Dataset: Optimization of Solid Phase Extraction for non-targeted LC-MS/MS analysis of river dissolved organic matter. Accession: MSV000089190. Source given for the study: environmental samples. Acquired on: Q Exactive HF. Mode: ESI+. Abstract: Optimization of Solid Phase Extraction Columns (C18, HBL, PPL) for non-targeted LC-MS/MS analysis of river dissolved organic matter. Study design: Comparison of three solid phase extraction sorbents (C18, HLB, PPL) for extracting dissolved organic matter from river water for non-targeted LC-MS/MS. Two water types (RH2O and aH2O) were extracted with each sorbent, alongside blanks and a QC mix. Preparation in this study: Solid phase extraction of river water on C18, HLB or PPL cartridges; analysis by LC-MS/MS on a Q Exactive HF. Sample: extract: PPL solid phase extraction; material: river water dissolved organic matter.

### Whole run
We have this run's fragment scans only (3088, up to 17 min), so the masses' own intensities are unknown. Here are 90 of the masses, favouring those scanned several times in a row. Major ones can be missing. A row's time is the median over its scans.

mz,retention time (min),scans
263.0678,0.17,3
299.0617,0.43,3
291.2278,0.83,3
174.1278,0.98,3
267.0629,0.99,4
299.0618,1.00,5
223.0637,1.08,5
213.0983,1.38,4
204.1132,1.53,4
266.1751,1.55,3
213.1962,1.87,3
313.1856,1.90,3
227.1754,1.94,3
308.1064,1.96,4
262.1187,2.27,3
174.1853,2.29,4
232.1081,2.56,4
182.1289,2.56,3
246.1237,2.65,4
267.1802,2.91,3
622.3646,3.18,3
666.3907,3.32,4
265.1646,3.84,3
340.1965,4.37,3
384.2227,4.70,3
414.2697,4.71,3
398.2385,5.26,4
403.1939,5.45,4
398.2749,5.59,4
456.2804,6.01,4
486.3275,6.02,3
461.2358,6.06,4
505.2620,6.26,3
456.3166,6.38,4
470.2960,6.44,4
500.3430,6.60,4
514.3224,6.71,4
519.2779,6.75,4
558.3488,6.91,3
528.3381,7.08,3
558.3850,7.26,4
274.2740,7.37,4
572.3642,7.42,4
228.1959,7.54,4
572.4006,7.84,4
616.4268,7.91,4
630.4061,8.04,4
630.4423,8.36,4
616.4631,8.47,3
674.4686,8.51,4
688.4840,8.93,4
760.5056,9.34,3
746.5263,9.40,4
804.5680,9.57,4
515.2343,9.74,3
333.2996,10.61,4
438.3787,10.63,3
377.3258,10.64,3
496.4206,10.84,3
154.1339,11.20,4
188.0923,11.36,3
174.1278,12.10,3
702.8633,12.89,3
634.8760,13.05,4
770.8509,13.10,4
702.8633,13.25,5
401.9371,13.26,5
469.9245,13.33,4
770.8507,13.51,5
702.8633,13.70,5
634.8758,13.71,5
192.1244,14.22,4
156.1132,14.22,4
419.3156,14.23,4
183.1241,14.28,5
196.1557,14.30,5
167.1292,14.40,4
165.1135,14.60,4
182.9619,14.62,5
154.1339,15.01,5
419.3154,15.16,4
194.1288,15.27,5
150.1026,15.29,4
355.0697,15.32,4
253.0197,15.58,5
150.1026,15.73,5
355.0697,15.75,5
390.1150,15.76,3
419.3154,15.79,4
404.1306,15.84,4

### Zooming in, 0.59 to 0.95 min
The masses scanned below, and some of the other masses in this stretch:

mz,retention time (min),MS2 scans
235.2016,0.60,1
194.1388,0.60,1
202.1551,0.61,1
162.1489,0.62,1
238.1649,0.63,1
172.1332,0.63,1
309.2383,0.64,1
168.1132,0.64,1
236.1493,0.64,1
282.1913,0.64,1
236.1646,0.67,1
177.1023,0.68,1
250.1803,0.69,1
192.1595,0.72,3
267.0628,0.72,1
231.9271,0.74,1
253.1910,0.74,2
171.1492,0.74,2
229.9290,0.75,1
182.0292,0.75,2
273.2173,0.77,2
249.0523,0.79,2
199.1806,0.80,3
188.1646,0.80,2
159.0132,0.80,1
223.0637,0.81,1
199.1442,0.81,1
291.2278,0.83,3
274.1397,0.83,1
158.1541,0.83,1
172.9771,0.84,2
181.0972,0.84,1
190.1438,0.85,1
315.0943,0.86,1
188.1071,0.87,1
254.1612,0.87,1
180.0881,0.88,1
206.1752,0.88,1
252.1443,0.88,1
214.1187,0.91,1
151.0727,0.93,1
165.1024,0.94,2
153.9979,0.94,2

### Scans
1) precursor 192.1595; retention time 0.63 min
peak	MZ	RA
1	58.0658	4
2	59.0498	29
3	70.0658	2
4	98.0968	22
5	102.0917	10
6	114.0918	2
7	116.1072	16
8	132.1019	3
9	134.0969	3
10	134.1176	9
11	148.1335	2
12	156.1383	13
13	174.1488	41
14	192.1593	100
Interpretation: Likely Triisopropanolamine, CC(O)CN(CC(C)O)CC(C)O (C9H21NO3, [M+H]+). Class: Organonitrogen compounds.
Possible structures for C9H21NO3 [M+H]+ (probability): Triisopropanolamine, CC(O)CN(CC(C)O)CC(C)O: 86%; none of these: 14%
Peak formulas, by exact mass: 58.0658 C3H8N+; 59.0498 C3H7O+; 70.0658 C4H8N+; 98.0968 C6H12N+; 102.0917 C5H12NO+ (loss of C4H10O2); 114.0918 C6H12NO+; 116.1072 C6H14NO+ (loss of C3H8O2); 132.1019 C6H14NO2+ from *N(CC(C)O)CC(C)O; 134.1176 C6H16NO2+ from *N(CC(C)O)CC(C)O; 148.1335 C7H18NO2+ (loss of C2H4O); 156.1383 C9H18NO+ (loss of 2 H2O); 174.1488 C9H20NO2+ (loss of H2O); 192.1593 C9H22NO3+ (precursor)

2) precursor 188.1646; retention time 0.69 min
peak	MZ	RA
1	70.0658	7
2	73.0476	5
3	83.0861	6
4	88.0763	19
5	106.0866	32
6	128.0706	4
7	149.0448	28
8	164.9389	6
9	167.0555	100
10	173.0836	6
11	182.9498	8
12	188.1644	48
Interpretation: Ion formula probably C10H22NO2+. This ion alone may not settle the call.

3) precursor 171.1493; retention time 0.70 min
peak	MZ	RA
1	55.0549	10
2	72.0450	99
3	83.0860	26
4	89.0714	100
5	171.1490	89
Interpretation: C9H19N2O+; most likely C9H18N2O as [M+H]+. No structure assigned.
Possible structures for C9H18N2O [M+H]+ (probability): 3-Cyclohexyl-1,1-dimethylurea, CN(C)C(=O)NC1CCCCC1: 24%; none of these: 76%
Peak formulas, by exact mass: 55.0549 C4H7+; 72.0450 C3H6NO+ (loss of C6H13N); 83.0860 C6H11+ (loss of C3H8N2O); 89.0714 C3H9N2O+ (loss of C6H10); 171.1490 C9H19N2O+ (precursor)

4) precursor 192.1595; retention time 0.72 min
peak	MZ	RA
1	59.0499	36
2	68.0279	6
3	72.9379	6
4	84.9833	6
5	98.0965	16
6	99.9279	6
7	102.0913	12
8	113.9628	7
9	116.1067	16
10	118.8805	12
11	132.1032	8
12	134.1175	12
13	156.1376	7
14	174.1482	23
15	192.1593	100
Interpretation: C9H22NO3+; most likely C9H21NO3 as [M+H]+. No structure assigned.
Peak formulas, by exact mass: 59.0499 C3H7O+; 98.0965 C6H12N+; 102.0913 C5H12NO+ (loss of C4H10O2); 116.1067 C6H14NO+ (loss of C3H8O2); 134.1175 C6H16NO2+ (loss of C3H6O); 156.1376 C9H18NO+ (loss of 2 H2O); 174.1482 C9H20NO2+ (loss of H2O); 192.1593 C9H22NO3+ (precursor)

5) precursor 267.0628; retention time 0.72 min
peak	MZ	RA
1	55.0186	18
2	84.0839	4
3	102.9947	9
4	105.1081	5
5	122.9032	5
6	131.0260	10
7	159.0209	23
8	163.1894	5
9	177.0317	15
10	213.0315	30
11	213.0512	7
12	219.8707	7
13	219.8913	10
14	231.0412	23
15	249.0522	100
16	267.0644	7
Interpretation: [M+H]+ of C9H15O7P; best candidate, uncertain: 3-[bis(2-carboxyethyl)phosphoryl]propanoic acid, O=C(O)CCP(=O)(CCC(=O)O)CCC(=O)O. Class: Carboxylic acids and derivatives.
Possible structures for C9H15O7P [M+H]+ (probability): 3-[bis(2-carboxyethyl)phosphoryl]propanoic acid, O=C(O)CCP(=O)(CCC(=O)O)CCC(=O)O: 54%; none of these: 46%
Peak formulas, by exact mass: 55.0186 C3H3O+; 159.0209 C6H8O3P+; 177.0317 C6H10O4P+ (loss of C3H6O3); 213.0315 C9H10O4P+ (loss of 3 H2O); 231.0412 C9H12O5P+ (loss of 2 H2O); 249.0522 C9H14O6P+ (loss of H2O); 267.0644 C9H16O7P+ (precursor)

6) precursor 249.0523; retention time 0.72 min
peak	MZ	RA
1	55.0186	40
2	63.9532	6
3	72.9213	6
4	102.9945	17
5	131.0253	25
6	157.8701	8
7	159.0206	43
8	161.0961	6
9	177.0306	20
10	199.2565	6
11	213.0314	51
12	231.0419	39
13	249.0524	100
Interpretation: Ion formula probably C9H14O6P+.
Peak formulas, by exact mass: 55.0186 C3H3O+; 159.0206 C6H8O3P+ (loss of C3H6O3); 177.0306 C6H10O4P+ (loss of C3H4O2); 213.0314 C9H10O4P+ (loss of 2 H2O); 231.0419 C9H12O5P+ (loss of H2O); 249.0524 C9H14O6P+ (precursor)

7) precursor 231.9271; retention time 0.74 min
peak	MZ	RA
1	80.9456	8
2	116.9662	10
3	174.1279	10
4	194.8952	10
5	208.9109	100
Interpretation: Reads as inorganic or metal-containing ion.

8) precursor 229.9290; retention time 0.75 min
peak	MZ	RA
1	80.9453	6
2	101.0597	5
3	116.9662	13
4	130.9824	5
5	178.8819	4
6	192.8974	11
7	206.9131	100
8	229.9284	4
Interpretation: Reads as inorganic or metal-containing ion.

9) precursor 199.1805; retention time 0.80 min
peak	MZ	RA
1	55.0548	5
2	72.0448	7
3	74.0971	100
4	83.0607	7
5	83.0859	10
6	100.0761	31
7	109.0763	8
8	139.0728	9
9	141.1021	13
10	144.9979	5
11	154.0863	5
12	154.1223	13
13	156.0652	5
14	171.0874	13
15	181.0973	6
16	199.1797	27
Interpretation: C11H23N2O+; most likely C11H22N2O as [M+H]+. No structure assigned. Class: Organic carbonic acids and derivatives.
Possible structures for C11H22N2O [M+H]+ (probability): 3-cyclohexyl-1,1-diethylurea, CCN(CC)C(=O)NC1CCCCC1: 20%; none of these: 80%
Peak formulas, by exact mass: 55.0548 C4H7+; 72.0448 C3H6NO+; 74.0971 C4H12N+; 83.0607 C4H7N2+; 83.0859 C6H11+; 100.0761 C5H10NO+ (loss of C6H13N); 109.0763 C6H9N2+; 141.1021 C7H13N2O+ (loss of C4H10); 154.1223 C9H16NO+ (loss of C2H7N); 199.1797 C11H23N2O+ (precursor)

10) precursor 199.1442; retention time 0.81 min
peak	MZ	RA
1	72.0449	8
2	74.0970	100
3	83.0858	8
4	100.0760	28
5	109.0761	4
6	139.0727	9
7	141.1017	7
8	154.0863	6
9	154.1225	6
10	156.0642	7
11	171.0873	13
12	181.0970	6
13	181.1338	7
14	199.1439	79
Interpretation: The ion is C10H19N2O2+.
Peak formulas, by exact mass: 72.0449 C3H6NO+; 74.0970 C4H12N+; 83.0858 C6H11+; 100.0760 C5H10NO+ (loss of C5H9NO); 109.0761 C6H9N2+ (loss of C4H10O2); 141.1017 C7H13N2O+ (loss of C3H6O); 154.0863 C8H12NO2+ (loss of C2H7N); 154.1225 C9H16NO+ (loss of CH3NO); 181.1338 C10H17N2O+ (loss of H2O); 199.1439 C10H19N2O2+ (precursor)

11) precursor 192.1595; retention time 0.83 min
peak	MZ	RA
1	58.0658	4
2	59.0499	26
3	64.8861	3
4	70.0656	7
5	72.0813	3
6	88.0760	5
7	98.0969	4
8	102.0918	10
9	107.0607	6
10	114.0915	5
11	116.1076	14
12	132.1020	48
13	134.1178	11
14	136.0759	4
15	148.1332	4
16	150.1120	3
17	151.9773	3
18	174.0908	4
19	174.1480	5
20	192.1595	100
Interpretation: C9H22NO3+; most likely C9H21NO3 as [M+H]+. No structure assigned. Class: Organonitrogen compounds.
Possible structures for C9H21NO3 [M+H]+ (probability): 3-[bis(3-hydroxypropyl)amino]propan-1-ol, OCCCN(CCCO)CCCO: 16%; Triisopropanolamine, CC(O)CN(CC(C)O)CC(C)O: 8%; none of these: 76%
Peak formulas, by exact mass: 58.0658 C3H8N+; 59.0499 C3H7O+; 70.0656 C4H8N+; 72.0813 C4H10N+; 88.0760 C4H10NO+; 98.0969 C6H12N+; 102.0918 C5H12NO+ (loss of C4H10O2); 114.0915 C6H12NO+; 116.1076 C6H14NO+ (loss of C3H8O2); 132.1020 C6H14NO2+ (loss of C3H8O); 134.1178 C6H16NO2+ (loss of C3H6O); 148.1332 C7H18NO2+ (loss of C2H4O); 150.1120 C6H16NO3+ (loss of C3H6); 192.1595 C9H22NO3+ (precursor)

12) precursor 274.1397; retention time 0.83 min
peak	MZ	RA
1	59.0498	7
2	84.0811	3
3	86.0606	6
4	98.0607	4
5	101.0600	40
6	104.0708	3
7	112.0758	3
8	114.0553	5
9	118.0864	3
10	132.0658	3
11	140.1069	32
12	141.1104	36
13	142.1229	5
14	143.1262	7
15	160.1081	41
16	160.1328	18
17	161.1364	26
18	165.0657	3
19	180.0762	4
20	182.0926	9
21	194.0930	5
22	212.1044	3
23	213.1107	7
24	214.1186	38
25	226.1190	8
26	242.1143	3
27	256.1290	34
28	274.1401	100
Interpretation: Formula C11H19N3O5 ([M+H]+), rings plus double bonds: 4. No structure assigned.
Peak formulas, by exact mass: 59.0498 C3H7O+; 84.0811 C5H10N+; 86.0606 C4H8NO+; 98.0607 C5H8NO+; 101.0600 C5H9O2+; 104.0708 C4H10NO2+; 112.0758 C6H10NO+; 114.0553 C5H8NO2+; 118.0864 C5H12NO2+; 132.0658 C5H10NO3+; 140.1069 C8H14NO+; 142.1229 C8H16NO+; 160.1081 C6H14N3O2+; 160.1328 C8H18NO2+; 165.0657 C8H9N2O2+; 180.0762 C8H10N3O2+; 182.0926 C8H12N3O2+ (loss of C3H8O3); 194.0930 C9H12N3O2+; 213.1107 C9H15N3O3+•; 214.1186 C9H16N3O3+ (loss of C2H4O2); 226.1190 C10H16N3O3+ (loss of CH4O2); 242.1143 C10H16N3O4+ (loss of CH4O); 256.1290 C11H18N3O4+ (loss of H2O); 274.1401 C11H20N3O5+ (precursor)

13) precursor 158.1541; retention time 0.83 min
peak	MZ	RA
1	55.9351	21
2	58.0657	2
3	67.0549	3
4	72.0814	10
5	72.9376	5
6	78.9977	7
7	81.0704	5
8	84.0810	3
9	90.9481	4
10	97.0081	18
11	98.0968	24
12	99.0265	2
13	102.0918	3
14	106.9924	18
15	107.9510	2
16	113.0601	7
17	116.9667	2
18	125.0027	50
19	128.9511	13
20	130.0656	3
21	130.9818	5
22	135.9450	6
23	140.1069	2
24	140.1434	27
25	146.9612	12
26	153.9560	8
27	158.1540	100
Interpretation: Ion formula probably C9H20NO+.

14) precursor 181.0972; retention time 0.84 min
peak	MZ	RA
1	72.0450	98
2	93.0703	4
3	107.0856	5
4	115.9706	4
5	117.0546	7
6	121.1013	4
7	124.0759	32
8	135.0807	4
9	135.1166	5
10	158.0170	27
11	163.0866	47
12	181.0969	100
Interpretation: The ion is C9H13N2O2+.
Peak formulas, by exact mass: 72.0450 C3H6NO+; 93.0703 C7H9+ (loss of C2H4N2O2); 107.0856 C8H11+ (loss of CH2N2O2); 124.0759 C7H10NO+ (loss of C2H3NO); 163.0866 C9H11N2O+ (loss of H2O); 181.0969 C9H13N2O2+ (precursor)

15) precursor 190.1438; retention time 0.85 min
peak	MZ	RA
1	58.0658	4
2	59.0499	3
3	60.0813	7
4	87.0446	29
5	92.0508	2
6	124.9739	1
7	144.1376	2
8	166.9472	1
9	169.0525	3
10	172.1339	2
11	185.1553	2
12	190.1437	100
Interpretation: The ion is C9H20NO3+.
Peak formulas, by exact mass: 58.0658 C3H8N+; 59.0499 C3H7O+; 60.0813 C3H10N+; 87.0446 C4H7O2+; 144.1376 C8H18NO+ (loss of CH2O2); 172.1339 C9H18NO2+ (loss of H2O); 190.1437 C9H20NO3+ (precursor)

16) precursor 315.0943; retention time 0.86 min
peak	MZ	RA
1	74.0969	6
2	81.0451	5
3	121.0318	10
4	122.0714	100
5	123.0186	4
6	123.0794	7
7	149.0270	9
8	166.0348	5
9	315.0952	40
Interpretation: Fragments with one fitting formula: 122.0714 C6H8N3+, 81.0451 C4H5N2+, 74.0969 C4H12N+. Tentative formulas, best first: C12H19N4O2S2+ 0.18. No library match.

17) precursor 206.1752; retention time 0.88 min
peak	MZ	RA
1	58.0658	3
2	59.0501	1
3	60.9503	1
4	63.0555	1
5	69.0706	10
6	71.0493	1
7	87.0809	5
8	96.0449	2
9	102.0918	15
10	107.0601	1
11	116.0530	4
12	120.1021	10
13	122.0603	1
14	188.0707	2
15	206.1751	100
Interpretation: The ion is C10H24NO3+.
Possible structures for C10H23NO3 [M+H]+ (probability): OCCCCCN(CCO)CCCO (in silico): 10%; none of these: 90%
Peak formulas, by exact mass: 58.0658 C3H8N+; 59.0501 C3H7O+; 69.0706 C5H9+; 71.0493 C4H7O+; 87.0809 C5H11O+; 102.0918 C5H12NO+; 120.1021 C5H14NO2+ (loss of C5H10O); 206.1751 C10H24NO3+ (precursor)

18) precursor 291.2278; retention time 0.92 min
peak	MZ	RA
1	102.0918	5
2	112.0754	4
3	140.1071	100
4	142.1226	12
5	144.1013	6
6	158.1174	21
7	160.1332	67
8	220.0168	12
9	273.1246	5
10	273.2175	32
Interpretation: C14H31N2O4+; most likely C14H30N2O4 as [M+H]+. No structure assigned.
Peak formulas, by exact mass: 102.0918 C5H12NO+; 112.0754 C6H10NO+; 140.1071 C8H14NO+; 142.1226 C8H16NO+; 144.1013 C7H14NO2+; 158.1174 C8H16NO2+; 160.1332 C8H18NO2+; 273.2175 C14H29N2O3+ (loss of H2O)

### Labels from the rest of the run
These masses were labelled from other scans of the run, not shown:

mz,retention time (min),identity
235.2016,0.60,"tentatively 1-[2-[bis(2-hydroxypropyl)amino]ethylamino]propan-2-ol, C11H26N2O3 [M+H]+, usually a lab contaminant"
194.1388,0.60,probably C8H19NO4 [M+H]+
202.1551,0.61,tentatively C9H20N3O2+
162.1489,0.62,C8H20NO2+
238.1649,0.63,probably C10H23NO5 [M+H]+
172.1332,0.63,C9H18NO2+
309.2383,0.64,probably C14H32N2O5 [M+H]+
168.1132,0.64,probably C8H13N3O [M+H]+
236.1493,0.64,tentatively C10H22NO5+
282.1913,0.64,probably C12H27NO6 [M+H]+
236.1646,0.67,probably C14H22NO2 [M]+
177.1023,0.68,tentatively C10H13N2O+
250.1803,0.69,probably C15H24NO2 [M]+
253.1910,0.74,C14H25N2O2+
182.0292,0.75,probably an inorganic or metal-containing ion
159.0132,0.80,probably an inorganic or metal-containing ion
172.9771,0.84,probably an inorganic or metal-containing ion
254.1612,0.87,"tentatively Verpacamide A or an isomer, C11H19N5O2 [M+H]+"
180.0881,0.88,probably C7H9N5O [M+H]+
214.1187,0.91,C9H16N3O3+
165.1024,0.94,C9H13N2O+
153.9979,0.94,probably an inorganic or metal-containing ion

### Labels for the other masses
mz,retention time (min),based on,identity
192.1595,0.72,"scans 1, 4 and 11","likely Triisopropanolamine, C9H21NO3 [M+H]+, usually a lab contaminant"
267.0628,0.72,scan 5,"tentatively 3-[bis(2-carboxyethyl)phosphoryl]propanoic acid, C9H15O7P [M+H]+"
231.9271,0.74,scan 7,probably an inorganic or metal-containing ion
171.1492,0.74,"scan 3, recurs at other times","probably C9H18N2O [M+H]+ (perhaps background, or a peak's tail)"
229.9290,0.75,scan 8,probably an inorganic or metal-containing ion
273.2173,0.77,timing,probably [M+H-H2O]+ of the molecule that gives 291.2278 (C14H30N2O4)
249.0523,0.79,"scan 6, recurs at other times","tentatively C9H14O6P+ (perhaps background, or a peak's tail)"
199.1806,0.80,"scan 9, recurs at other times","probably C11H22N2O [M+H]+ (perhaps background, or a peak's tail)"
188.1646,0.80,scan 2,tentatively C10H22NO2+
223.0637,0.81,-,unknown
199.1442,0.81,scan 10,C10H19N2O2+
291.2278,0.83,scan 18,probably C14H30N2O4 [M+H]+
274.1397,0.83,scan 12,probably C11H19N3O5 [M+H]+
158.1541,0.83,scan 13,tentatively C9H20NO+
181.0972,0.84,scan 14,C9H13N2O2+
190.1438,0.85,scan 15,C9H20NO3+
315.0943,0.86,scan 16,unknown
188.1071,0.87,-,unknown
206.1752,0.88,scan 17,C10H24NO3+
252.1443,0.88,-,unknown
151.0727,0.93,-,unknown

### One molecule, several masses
- At 0.83 min, 2 masses probably come from one molecule, C14H30N2O4: 291.2278 [M+H]+ and 273.2173 [M+H-H2O]+.